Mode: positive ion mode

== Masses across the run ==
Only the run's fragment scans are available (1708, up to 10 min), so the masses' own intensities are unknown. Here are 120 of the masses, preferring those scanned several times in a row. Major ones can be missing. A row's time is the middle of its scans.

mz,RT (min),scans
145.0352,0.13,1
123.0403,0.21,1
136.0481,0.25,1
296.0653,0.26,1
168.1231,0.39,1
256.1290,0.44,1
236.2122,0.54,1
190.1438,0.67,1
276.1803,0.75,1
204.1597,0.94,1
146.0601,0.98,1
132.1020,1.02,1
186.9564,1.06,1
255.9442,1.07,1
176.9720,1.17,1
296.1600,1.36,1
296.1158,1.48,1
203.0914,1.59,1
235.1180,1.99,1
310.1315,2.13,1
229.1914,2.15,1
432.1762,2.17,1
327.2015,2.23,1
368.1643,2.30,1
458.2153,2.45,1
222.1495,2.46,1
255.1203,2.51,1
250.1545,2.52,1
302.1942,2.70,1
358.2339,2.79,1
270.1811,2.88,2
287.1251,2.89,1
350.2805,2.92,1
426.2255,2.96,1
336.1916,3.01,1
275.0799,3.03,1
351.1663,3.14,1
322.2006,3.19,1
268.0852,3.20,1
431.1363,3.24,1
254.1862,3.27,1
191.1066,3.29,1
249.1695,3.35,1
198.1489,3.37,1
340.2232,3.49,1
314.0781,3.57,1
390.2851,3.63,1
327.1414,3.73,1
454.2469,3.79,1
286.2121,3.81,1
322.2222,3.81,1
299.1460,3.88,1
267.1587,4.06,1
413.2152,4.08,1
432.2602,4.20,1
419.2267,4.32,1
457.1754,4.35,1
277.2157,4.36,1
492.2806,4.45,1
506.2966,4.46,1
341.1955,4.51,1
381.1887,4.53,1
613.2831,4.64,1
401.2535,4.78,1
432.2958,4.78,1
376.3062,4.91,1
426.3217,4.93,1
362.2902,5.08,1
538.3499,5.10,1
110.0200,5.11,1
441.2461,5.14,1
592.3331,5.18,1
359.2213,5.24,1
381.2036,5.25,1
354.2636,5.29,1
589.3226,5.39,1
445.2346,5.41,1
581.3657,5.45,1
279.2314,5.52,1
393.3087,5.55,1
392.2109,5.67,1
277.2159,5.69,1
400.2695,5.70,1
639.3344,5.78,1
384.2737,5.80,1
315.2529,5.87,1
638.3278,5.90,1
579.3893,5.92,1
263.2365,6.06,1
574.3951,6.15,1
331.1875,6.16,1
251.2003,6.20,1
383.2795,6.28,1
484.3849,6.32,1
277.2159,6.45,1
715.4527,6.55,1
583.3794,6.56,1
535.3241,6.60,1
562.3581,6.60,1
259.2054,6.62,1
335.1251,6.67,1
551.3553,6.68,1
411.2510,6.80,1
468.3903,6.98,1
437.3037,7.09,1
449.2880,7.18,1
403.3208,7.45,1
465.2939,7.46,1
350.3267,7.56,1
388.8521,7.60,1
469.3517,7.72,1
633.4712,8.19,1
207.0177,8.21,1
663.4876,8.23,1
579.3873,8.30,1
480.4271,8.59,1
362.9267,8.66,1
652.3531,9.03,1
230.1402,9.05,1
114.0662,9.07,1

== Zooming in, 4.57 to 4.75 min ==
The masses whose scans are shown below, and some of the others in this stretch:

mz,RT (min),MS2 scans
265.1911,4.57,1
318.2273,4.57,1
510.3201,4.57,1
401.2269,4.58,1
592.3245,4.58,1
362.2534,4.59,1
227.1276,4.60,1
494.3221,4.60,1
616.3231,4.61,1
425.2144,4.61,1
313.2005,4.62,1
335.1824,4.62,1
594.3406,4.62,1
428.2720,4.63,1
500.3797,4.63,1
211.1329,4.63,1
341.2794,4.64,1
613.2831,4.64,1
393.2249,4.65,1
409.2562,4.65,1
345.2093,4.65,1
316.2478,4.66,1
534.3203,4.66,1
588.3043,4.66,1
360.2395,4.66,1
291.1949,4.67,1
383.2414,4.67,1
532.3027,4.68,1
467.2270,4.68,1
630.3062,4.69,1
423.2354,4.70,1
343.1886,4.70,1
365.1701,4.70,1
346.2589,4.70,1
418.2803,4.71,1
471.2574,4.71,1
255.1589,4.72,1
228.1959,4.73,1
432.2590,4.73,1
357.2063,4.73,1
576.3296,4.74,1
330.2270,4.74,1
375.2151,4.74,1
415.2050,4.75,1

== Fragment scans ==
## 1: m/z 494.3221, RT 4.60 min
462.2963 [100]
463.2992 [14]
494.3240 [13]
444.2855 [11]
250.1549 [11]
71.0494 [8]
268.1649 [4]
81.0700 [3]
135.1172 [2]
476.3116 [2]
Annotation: Formula candidates: C26H44N3O6+ 0.55. The first would be C26H43N3O6 as [M+H]+. If C26H44N3O6+: peaks explained: 462.2963 C25H40N3O5+, 444.2855 C25H38N3O4+, 250.1549 C13H20N3O2+, 71.0494 C4H7O+. Losses from the precursor: CH4O to 462.2963.

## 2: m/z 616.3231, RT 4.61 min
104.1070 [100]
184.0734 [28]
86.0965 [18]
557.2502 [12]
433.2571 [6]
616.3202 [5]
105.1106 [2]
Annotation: Formula candidates: C30H51NO10P+ 0.19. Losses from the precursor: C3H9N to 557.2502. By mass alone: 104.1070 C5H14NO+, 86.0965 C5H12N+.

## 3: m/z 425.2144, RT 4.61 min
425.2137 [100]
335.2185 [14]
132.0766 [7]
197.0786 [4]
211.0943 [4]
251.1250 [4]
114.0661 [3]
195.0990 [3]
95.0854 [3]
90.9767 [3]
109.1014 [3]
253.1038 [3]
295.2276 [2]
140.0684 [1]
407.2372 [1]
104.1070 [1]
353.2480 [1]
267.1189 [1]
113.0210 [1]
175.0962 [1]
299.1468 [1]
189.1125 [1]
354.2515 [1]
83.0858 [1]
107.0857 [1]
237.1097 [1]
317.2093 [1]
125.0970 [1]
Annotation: Tentative composition C20H34NaO8+.
Peak formulas, by exact mass:
- 425.2137 = C20H34NaO8+ (precursor)
- 335.2185 = C18H32NaO4+ (C2H2O4 lost)
- 317.2093 = C18H30NaO3+
- 299.1468 = C13H24NaO6+
- 295.2276 = C18H31O3+
- 253.1038 = C11H18NaO5+
- 251.1250 = C12H20NaO4+
- 237.1097 = C11H18NaO4+
- 211.0943 = C9H16NaO4+
- 197.0786 = C8H14NaO4+
- 195.0990 = C9H16NaO3+
- 189.1125 = C9H17O4+
- 175.0962 = C8H15O4+
- 125.0970 = C8H13O+
- 113.0210 = C3H6NaO3+
- 109.1014 = C8H13+
- 107.0857 = C8H11+
- 95.0854 = C7H11+
- 83.0858 = C6H11+

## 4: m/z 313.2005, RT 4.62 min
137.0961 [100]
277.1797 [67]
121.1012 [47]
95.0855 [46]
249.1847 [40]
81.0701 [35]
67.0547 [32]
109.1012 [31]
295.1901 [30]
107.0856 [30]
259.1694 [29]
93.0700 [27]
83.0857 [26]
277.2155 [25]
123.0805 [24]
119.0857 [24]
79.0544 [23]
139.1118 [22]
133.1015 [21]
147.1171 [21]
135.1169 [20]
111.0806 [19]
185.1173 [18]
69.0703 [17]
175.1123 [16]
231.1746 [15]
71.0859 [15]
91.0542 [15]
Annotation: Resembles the [M+H-H2O]+ spectrum of FA 18:2;O3 (m/z 311.2217); the precursor differs by +O -CH2. That gives C17H29O5+. The formula is firmer than the structure.
Peak formulas, by exact mass:
- 295.1901 = C17H27O4+ (H2O lost)
- 277.1797 = C17H25O3+ (2 H2O lost)
- 259.1694 = C17H23O2+ (3 H2O lost)
- 231.1746 = C16H23O+
- 147.1171 = C11H15+
- 137.0961 = C9H13O+
- 135.1169 = C10H15+
- 133.1015 = C10H13+
- 123.0805 = C8H11O+
- 121.1012 = C9H13+
- 119.0857 = C9H11+
- 111.0806 = C7H11O+
- 109.1012 = C8H13+
- 107.0856 = C8H11+
- 95.0855 = C7H11+
- 93.0700 = C7H9+
- 91.0542 = C7H7+
- 83.0857 = C6H11+
- 81.0701 = C6H9+
- 79.0544 = C6H7+
- 69.0703 = C5H9+
- 67.0547 = C5H7+

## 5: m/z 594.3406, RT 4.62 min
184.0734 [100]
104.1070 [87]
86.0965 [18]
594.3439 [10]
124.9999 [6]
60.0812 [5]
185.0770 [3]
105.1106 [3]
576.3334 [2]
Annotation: By mass alone: 104.1070 C5H14NO+, 86.0965 C5H12N+, 60.0812 C3H10N+.

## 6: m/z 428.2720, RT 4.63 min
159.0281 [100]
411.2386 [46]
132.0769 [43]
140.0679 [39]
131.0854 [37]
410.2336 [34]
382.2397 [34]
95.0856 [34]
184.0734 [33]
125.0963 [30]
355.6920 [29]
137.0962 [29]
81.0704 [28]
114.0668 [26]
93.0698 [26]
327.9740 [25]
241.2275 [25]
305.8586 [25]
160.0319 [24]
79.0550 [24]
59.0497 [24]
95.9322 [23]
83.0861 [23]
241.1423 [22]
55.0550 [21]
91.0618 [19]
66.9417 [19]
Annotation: By mass alone: 137.0962 C9H13O+, 131.0854 C10H11+, 125.0963 C8H13O+, 95.0856 C7H11+, 93.0698 C7H9+, 83.0861 C6H11+, 81.0704 C6H9+, 79.0550 C6H7+, 59.0497 C3H7O+, 55.0550 C4H7+.

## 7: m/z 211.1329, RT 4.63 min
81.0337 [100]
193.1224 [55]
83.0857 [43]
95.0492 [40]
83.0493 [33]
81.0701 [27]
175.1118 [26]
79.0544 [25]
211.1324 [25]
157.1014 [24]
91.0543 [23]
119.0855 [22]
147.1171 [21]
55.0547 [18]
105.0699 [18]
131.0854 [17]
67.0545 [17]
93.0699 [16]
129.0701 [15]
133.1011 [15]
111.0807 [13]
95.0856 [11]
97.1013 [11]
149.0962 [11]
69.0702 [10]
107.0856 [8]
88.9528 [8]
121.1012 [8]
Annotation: The ion is C12H19O3+.
Peak formulas, by exact mass:
- 211.1324 = C12H19O3+ (precursor)
- 193.1224 = C12H17O2+ (H2O lost)
- 175.1118 = C12H15O+ (2 H2O lost)
- 157.1014 = C12H13+ (3 H2O lost)
- 149.0962 = C10H13O+ (C2H6O2 lost)
- 147.1171 = C11H15+ (CH2O2 + H2O lost)
- 133.1011 = C10H13+ (C2H6O3 lost)
- 131.0854 = C10H11+
- 129.0701 = C10H9+
- 121.1012 = C9H13+ (C3H6O3 lost)
- 119.0855 = C9H11+ (C3H8O3 lost)
- 111.0807 = C7H11O+
- 107.0856 = C8H11+
- 105.0699 = C8H9+
- 97.1013 = C7H13+
- 95.0856 = C7H11+
- 95.0492 = C6H7O+
- 93.0699 = C7H9+
- 91.0543 = C7H7+
- 83.0857 = C6H11+
- 83.0493 = C5H7O+
- 81.0701 = C6H9+
- 81.0337 = C5H5O+
- 79.0544 = C6H7+
- 69.0702 = C5H9+
- 67.0545 = C5H7+
- 55.0547 = C4H7+

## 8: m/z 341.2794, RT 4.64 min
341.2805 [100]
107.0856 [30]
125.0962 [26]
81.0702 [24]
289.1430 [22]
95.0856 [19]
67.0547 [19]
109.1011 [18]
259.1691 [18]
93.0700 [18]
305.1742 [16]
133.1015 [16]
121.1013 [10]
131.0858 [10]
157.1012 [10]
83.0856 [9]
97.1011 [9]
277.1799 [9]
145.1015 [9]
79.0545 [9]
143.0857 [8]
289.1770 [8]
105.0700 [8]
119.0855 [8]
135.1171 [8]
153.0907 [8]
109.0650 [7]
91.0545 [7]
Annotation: Tentative composition C19H37N2O3+.
Peak formulas, by exact mass:
- 341.2805 = C19H37N2O3+ (precursor)
- 157.1012 = C12H13+
- 153.0907 = C9H13O2+
- 145.1015 = C11H13+
- 143.0857 = C11H11+
- 135.1171 = C10H15+
- 133.1015 = C10H13+
- 131.0858 = C10H11+
- 125.0962 = C8H13O+
- 121.1013 = C9H13+
- 119.0855 = C9H11+
- 109.1011 = C8H13+
- 109.0650 = C7H9O+
- 107.0856 = C8H11+
- 105.0700 = C8H9+
- 97.1011 = C7H13+
- 95.0856 = C7H11+
- 93.0700 = C7H9+
- 91.0545 = C7H7+
- 83.0856 = C6H11+
- 81.0702 = C6H9+
- 79.0545 = C6H7+
- 67.0547 = C5H7+

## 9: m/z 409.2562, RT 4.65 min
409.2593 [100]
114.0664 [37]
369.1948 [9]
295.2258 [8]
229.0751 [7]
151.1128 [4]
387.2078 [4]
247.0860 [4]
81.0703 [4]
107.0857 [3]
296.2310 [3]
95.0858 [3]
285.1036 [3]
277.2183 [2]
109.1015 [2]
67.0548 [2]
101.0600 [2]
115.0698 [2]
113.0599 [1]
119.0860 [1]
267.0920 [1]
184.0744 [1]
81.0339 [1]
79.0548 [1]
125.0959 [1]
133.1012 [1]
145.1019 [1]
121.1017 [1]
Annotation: By mass alone: 109.1015 C8H13+, 107.0857 C8H11+, 101.0600 C5H9O2+, 95.0858 C7H11+, 81.0703 C6H9+, 67.0548 C5H7+.

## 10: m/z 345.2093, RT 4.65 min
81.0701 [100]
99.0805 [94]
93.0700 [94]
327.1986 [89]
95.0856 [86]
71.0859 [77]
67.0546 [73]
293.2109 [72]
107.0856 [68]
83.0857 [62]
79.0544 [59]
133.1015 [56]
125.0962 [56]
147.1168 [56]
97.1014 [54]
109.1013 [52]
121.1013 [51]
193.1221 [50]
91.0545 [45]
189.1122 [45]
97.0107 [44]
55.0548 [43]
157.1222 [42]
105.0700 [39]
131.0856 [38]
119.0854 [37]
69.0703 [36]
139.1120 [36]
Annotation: Formula candidates: C18H33O4S+ 0.73. The first would be C18H32O4S as [M+H]+. If C18H33O4S+: fragment formulas: 327.1986 C18H31O3S+, 293.2109 C18H29O3+, 193.1221 C12H17O2+, 189.1122 C9H17O4+, 157.1222 C9H17O2+, 147.1168 C11H15+, 139.1120 C9H15O+, 133.1015 C10H13+, 131.0856 C10H11+, 125.0962 C8H13O+, 121.1013 C9H13+, 119.0854 C9H11+, 109.1013 C8H13+, 107.0856 C8H11+, 105.0700 C8H9+, 99.0805 C6H11O+, 97.1014 C7H13+, 97.0107 C5H5S+, 95.0856 C7H11+, 93.0700 C7H9+, 91.0545 C7H7+, 83.0857 C6H11+, 81.0701 C6H9+, 79.0544 C6H7+, 71.0859 C5H11+, 69.0703 C5H9+, 67.0546 C5H7+, 55.0548 C4H7+. Losses from the precursor: H2O to 327.1986.

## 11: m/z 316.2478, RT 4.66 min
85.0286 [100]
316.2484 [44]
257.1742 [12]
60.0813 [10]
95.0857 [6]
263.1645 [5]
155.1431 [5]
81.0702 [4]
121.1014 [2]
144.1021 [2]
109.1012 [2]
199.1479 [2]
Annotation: Lipid CAR 10:0 (C17H33NO4, [M+H]+), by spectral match. Branching and the place of the chain on the backbone are not determined. Belongs to acylcarnitine.
Peak formulas, by exact mass:
- 316.2484 = C17H34NO4+ (precursor)
- 257.1742 = C14H25O4+ (C3H9N lost)
- 155.1431 = C10H19O+
- 144.1021 = C7H14NO2+
- 95.0857 = C7H11+
- 85.0286 = C4H5O2+
- 81.0702 = C6H9+
- 60.0813 = C3H10N+

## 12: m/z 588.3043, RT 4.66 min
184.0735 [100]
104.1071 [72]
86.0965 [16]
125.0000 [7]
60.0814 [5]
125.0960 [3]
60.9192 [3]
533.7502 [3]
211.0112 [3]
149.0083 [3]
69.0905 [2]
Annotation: By mass alone: 104.1071 C5H14NO+, 86.0965 C5H12N+.

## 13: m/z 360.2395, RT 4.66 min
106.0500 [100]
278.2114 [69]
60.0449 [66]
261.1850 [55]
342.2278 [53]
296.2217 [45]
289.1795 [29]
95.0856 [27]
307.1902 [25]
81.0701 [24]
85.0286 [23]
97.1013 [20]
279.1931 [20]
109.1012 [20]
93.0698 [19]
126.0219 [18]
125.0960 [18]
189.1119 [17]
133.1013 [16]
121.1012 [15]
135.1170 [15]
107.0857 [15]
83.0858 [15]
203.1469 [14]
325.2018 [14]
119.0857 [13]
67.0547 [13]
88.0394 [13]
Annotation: Tentative composition C18H34NO6+. The call may need more than this one scan.
Peak formulas, by exact mass:
- 342.2278 = C18H32NO5+ (H2O lost)
- 325.2018 = C18H29O5+ (H2O + NH3 lost)
- 307.1902 = C18H27O4+ (2 H2O + NH3 lost)
- 296.2217 = C17H30NO3+ (CH2O2 + H2O lost)
- 289.1795 = C18H25O3+
- 278.2114 = C17H28NO2+
- 261.1850 = C17H25O2+
- 189.1119 = C9H17O4+
- 135.1170 = C10H15+
- 133.1013 = C10H13+
- 125.0960 = C8H13O+
- 121.1012 = C9H13+
- 119.0857 = C9H11+
- 109.1012 = C8H13+
- 107.0857 = C8H11+
- 106.0500 = C3H8NO3+
- 97.1013 = C7H13+
- 95.0856 = C7H11+
- 93.0698 = C7H9+
- 88.0394 = C3H6NO2+
- 85.0286 = C4H5O2+
- 83.0858 = C6H11+
- 81.0701 = C6H9+
- 67.0547 = C5H7+
- 60.0449 = C2H6NO+

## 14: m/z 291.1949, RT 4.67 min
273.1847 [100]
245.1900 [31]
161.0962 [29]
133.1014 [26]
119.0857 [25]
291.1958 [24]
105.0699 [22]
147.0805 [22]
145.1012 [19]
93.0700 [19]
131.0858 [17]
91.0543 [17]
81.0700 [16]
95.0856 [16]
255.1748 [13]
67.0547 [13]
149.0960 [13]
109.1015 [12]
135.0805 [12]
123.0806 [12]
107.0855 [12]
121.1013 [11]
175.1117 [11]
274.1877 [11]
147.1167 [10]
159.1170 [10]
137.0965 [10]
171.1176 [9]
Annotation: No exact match. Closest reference: Prostaglandin A1, CCCCCC(O)C=CC1C=CC(=O)C1CCCCCCC(=O)O ([M+H-H2O]+ 319.2268), shifted by -28.0313 (-C2H4). Ion formula C18H27O3+. The formula is firmer than the structure.
Peak formulas, by exact mass:
- 291.1958 = C18H27O3+ (precursor)
- 273.1847 = C18H25O2+ (H2O lost)
- 255.1748 = C18H23O+ (2 H2O lost)
- 245.1900 = C17H25O+ (CH2O2 lost)
- 175.1117 = C12H15O+
- 171.1176 = C13H15+
- 161.0962 = C11H13O+
- 159.1170 = C12H15+
- 147.1167 = C11H15+
- 147.0805 = C10H11O+
- 145.1012 = C11H13+
- 135.0805 = C9H11O+
- 133.1014 = C10H13+
- 131.0858 = C10H11+
- 123.0806 = C8H11O+
- 119.0857 = C9H11+
- 109.1015 = C8H13+
- 107.0855 = C8H11+
- 105.0699 = C8H9+
- 95.0856 = C7H11+
- 93.0700 = C7H9+
- 91.0543 = C7H7+
- 81.0700 = C6H9+
- 67.0547 = C5H7+

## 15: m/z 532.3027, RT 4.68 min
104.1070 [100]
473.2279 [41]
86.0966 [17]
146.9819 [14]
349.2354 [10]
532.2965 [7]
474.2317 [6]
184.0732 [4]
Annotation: Likely formula C24H48NO8P ([M+Na]+, ion C24H48NNaO8P+). Likely class: Glycerophospholipids.
Peak formulas, by exact mass:
- 532.2965 = C24H48NNaO8P+ (precursor)
- 473.2279 = C21H39NaO8P+ (C3H9N lost)
- 349.2354 = C19H34NaO4+
- 146.9819 = C2H5NaO4P+
- 104.1070 = C5H14NO+
- 86.0966 = C5H12N+

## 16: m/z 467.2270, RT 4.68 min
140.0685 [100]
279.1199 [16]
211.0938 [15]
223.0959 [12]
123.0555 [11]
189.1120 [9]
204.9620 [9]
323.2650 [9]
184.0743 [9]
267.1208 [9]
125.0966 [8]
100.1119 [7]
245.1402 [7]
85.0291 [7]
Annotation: By mass alone: 125.0966 C8H13O+, 123.0555 C6H7N2O+, 100.1119 C6H14N+, 85.0291 C4H5O2+.

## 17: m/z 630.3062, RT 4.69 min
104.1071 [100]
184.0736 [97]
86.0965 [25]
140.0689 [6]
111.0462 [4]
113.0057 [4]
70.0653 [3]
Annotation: By mass alone: 104.1071 C5H14NO+, 86.0965 C5H12N+.

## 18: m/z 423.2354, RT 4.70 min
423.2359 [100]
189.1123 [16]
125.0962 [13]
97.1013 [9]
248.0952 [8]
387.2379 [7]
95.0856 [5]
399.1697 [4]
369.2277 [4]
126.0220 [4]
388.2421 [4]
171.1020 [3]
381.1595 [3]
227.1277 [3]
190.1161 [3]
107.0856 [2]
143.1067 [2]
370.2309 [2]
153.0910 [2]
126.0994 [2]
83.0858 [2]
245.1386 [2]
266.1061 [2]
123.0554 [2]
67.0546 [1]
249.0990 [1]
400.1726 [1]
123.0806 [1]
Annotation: A weak lead: MG 18:3;O3, C21H36O7, [M+Na]+. Another ion of the same compound would help confirm this.
Peak formulas, by exact mass:
- 423.2359 = C21H36NaO7+ (precursor)
- 387.2379 = C20H35O7+ (CHNa lost)
- 369.2277 = C20H33O6+ (CH3NaO lost)
- 245.1386 = C12H21O5+
- 227.1277 = C12H19O4+
- 189.1123 = C9H17O4+
- 171.1020 = C9H15O3+
- 153.0910 = C9H13O2+
- 143.1067 = C8H15O2+
- 125.0962 = C8H13O+
- 123.0806 = C8H11O+
- 107.0856 = C8H11+
- 97.1013 = C7H13+
- 95.0856 = C7H11+
- 83.0858 = C6H11+
- 67.0546 = C5H7+

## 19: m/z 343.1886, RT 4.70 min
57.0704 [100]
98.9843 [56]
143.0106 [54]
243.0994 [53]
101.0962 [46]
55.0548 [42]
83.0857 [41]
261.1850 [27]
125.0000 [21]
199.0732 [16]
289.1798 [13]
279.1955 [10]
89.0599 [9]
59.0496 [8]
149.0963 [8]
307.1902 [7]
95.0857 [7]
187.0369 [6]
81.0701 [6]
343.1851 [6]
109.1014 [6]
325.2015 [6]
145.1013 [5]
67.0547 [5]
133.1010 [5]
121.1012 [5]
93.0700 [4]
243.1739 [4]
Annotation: Likely formula C14H31O7P ([M+H]+, ion C14H32O7P+). Likely class: Organic phosphoric acids and derivatives.
Peak formulas, by exact mass:
- 343.1851 = C14H32O7P+ (precursor)
- 243.0994 = C8H20O6P+
- 199.0732 = C6H16O5P+
- 187.0369 = C4H12O6P+
- 149.0963 = C10H13O+
- 145.1013 = C11H13+
- 143.0106 = C2H8O5P+
- 133.1010 = C10H13+
- 125.0000 = C2H6O4P+
- 121.1012 = C9H13+
- 109.1014 = C8H13+
- 101.0962 = C6H13O+
- 98.9843 = H4O4P+
- 95.0857 = C7H11+
- 93.0700 = C7H9+
- 89.0599 = C4H9O2+
- 83.0857 = C6H11+
- 81.0701 = C6H9+
- 67.0547 = C5H7+
- 59.0496 = C3H7O+
- 57.0704 = C4H9+
- 55.0548 = C4H7+

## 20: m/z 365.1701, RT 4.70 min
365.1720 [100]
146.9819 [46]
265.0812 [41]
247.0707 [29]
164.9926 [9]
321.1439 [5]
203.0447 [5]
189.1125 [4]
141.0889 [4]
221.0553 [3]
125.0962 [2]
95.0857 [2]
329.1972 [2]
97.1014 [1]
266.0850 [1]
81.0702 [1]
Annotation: Comes out with scan 19, and the two masses fit one molecule, C14H31O7P, as [M+H]+ there and [M+Na]+ here. Likely bis(2-butoxyethyl) 2-hydroxyethyl phosphate, CCCCOCCOP(=O)(OCCO)OCCOCCCC (C14H31O7P, [M+Na]+). Likely class: Organic phosphoric acids and derivatives.
Possible structures for C14H31O7P [M+Na]+ (probability):
- bis(2-butoxyethyl) 2-hydroxyethyl phosphate, CCCCOCCOP(=O)(OCCO)OCCOCCCC, p=74%
- not listed, p=26%
Peak formulas, by exact mass:
- 365.1720 = C14H31NaO7P+ (precursor)
- 321.1439 = C12H27NaO6P+ (C2H4O lost)
- 265.0812 = C8H19NaO6P+
- 247.0707 = C8H17NaO5P+
- 221.0553 = C6H15NaO5P+
- 203.0447 = C6H13NaO4P+
- 189.1125 = C9H17O4+
- 164.9926 = C2H7NaO5P+
- 146.9819 = C2H5NaO4P+
- 141.0889 = C6H14NaO2+
- 125.0962 = C8H13O+
- 95.0857 = C7H11+

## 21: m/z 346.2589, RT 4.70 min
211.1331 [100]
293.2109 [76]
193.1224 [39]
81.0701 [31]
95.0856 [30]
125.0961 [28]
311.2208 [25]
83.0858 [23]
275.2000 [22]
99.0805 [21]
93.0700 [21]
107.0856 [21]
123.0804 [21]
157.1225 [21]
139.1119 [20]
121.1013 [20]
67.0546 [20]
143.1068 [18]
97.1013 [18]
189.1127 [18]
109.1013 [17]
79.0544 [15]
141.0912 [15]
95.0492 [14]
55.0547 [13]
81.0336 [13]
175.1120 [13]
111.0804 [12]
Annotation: Likely formula C18H32O5 ([M+NH4]+, ion C18H36NO5+).
Peak formulas, by exact mass:
- 311.2208 = C18H31O4+ (H2O + NH3 lost)
- 293.2109 = C18H29O3+ (2 H2O + NH3 lost)
- 275.2000 = C18H27O2+
- 189.1127 = C9H17O4+
- 175.1120 = C12H15O+
- 157.1225 = C9H17O2+
- 143.1068 = C8H15O2+
- 141.0912 = C8H13O2+
- 139.1119 = C9H15O+
- 125.0961 = C8H13O+
- 123.0804 = C8H11O+
- 121.1013 = C9H13+
- 111.0804 = C7H11O+
- 109.1013 = C8H13+
- 107.0856 = C8H11+
- 99.0805 = C6H11O+
- 97.1013 = C7H13+
- 95.0856 = C7H11+
- 95.0492 = C6H7O+
- 93.0700 = C7H9+
- 83.0858 = C6H11+
- 81.0701 = C6H9+
- 81.0336 = C5H5O+
- 79.0544 = C6H7+
- 67.0546 = C5H7+
- 55.0547 = C4H7+

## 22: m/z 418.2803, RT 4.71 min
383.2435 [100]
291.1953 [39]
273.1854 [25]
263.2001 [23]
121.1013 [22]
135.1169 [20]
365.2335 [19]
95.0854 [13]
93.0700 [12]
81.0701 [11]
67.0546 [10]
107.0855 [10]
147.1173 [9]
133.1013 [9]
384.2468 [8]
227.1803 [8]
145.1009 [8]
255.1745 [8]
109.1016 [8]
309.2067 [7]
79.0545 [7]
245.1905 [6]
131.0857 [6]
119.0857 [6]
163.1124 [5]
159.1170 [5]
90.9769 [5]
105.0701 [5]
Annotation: Elutes with scan 18, and the two masses fit one molecule, C21H36O7, as [M+Na]+ there and [M+NH4]+ here. A weak lead: MG 18:3;O3, C21H36O7, [M+NH4]+.
Peak formulas, by exact mass:
- 383.2435 = C21H35O6+ (H2O + NH3 lost)
- 365.2335 = C21H33O5+ (2 H2O + NH3 lost)
- 309.2067 = C18H29O4+
- 291.1953 = C18H27O3+
- 273.1854 = C18H25O2+
- 255.1745 = C18H23O+
- 227.1803 = C17H23+
- 163.1124 = C11H15O+
- 159.1170 = C12H15+
- 147.1173 = C11H15+
- 145.1009 = C11H13+
- 135.1169 = C10H15+
- 133.1013 = C10H13+
- 131.0857 = C10H11+
- 121.1013 = C9H13+
- 119.0857 = C9H11+
- 109.1016 = C8H13+
- 107.0855 = C8H11+
- 105.0701 = C8H9+
- 95.0854 = C7H11+
- 93.0700 = C7H9+
- 81.0701 = C6H9+
- 79.0545 = C6H7+
- 67.0546 = C5H7+

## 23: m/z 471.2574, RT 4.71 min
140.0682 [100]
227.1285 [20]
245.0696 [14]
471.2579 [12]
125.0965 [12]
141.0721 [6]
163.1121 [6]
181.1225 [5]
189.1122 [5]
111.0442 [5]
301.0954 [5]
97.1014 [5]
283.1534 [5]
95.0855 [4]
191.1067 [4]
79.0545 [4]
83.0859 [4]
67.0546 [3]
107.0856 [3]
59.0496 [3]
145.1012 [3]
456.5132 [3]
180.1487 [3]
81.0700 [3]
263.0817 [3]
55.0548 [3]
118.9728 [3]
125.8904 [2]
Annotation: By mass alone: 163.1121 C11H15O+, 125.0965 C8H13O+, 111.0442 C6H7O2+, 97.1014 C7H13+.

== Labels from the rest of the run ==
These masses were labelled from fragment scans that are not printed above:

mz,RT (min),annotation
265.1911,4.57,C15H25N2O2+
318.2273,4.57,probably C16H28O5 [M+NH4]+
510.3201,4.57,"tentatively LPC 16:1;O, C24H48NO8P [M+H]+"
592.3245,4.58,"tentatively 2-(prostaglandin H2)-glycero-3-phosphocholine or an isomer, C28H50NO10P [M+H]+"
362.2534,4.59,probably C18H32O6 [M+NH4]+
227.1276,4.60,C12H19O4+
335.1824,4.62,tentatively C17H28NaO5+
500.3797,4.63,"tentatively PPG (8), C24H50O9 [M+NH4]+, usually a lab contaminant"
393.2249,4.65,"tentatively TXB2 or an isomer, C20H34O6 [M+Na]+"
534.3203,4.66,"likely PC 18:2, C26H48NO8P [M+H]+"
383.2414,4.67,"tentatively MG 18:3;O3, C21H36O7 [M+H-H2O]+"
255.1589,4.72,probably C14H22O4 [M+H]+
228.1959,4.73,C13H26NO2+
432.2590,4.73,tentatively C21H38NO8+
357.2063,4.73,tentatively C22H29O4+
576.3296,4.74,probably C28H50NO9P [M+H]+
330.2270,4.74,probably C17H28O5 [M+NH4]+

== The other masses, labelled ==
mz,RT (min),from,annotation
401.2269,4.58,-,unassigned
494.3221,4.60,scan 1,unassigned
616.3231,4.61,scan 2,unassigned
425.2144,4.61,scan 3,tentatively C20H34NaO8+
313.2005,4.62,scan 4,C17H29O5+
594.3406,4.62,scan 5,unassigned
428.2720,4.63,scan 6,unassigned
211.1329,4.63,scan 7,C12H19O3+
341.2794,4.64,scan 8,tentatively C19H37N2O3+
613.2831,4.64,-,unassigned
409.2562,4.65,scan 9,unassigned
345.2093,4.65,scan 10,unassigned
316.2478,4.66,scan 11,"putatively CAR 10:0, C17H33NO4 [M+H]+"
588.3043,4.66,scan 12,unassigned
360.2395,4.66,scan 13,tentatively C18H34NO6+
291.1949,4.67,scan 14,C18H27O3+
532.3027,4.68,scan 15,probably C24H48NO8P [M+Na]+
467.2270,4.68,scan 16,unassigned
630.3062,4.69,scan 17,unassigned
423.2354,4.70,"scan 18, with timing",probably [M+Na]+ of the molecule that gives 418.2803 (tentatively MG 18:3;O3)
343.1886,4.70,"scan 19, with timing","probably [M+H]+ of the molecule that gives 365.1701 (likely bis(2-butoxyethyl) 2-hydroxyethyl phosphate), usually a lab contaminant"
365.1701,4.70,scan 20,"likely bis(2-butoxyethyl) 2-hydroxyethyl phosphate, C14H31O7P [M+Na]+, usually a lab contaminant"
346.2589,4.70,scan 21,probably C18H32O5 [M+NH4]+
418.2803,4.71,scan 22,"tentatively MG 18:3;O3, C21H36O7 [M+NH4]+"
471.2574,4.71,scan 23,unassigned
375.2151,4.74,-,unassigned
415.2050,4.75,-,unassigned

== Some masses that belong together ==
- At 4.70 min, 2 masses probably come from one molecule, likely bis(2-butoxyethyl) 2-hydroxyethyl phosphate (C14H31O7P), usually a lab contaminant: 365.1701 [M+Na]+ and 343.1886 [M+H]+.
- At 4.71 min, 2 masses probably come from one molecule, tentatively MG 18:3;O3 (C21H36O7): 418.2803 [M+NH4]+ and 423.2354 [M+Na]+.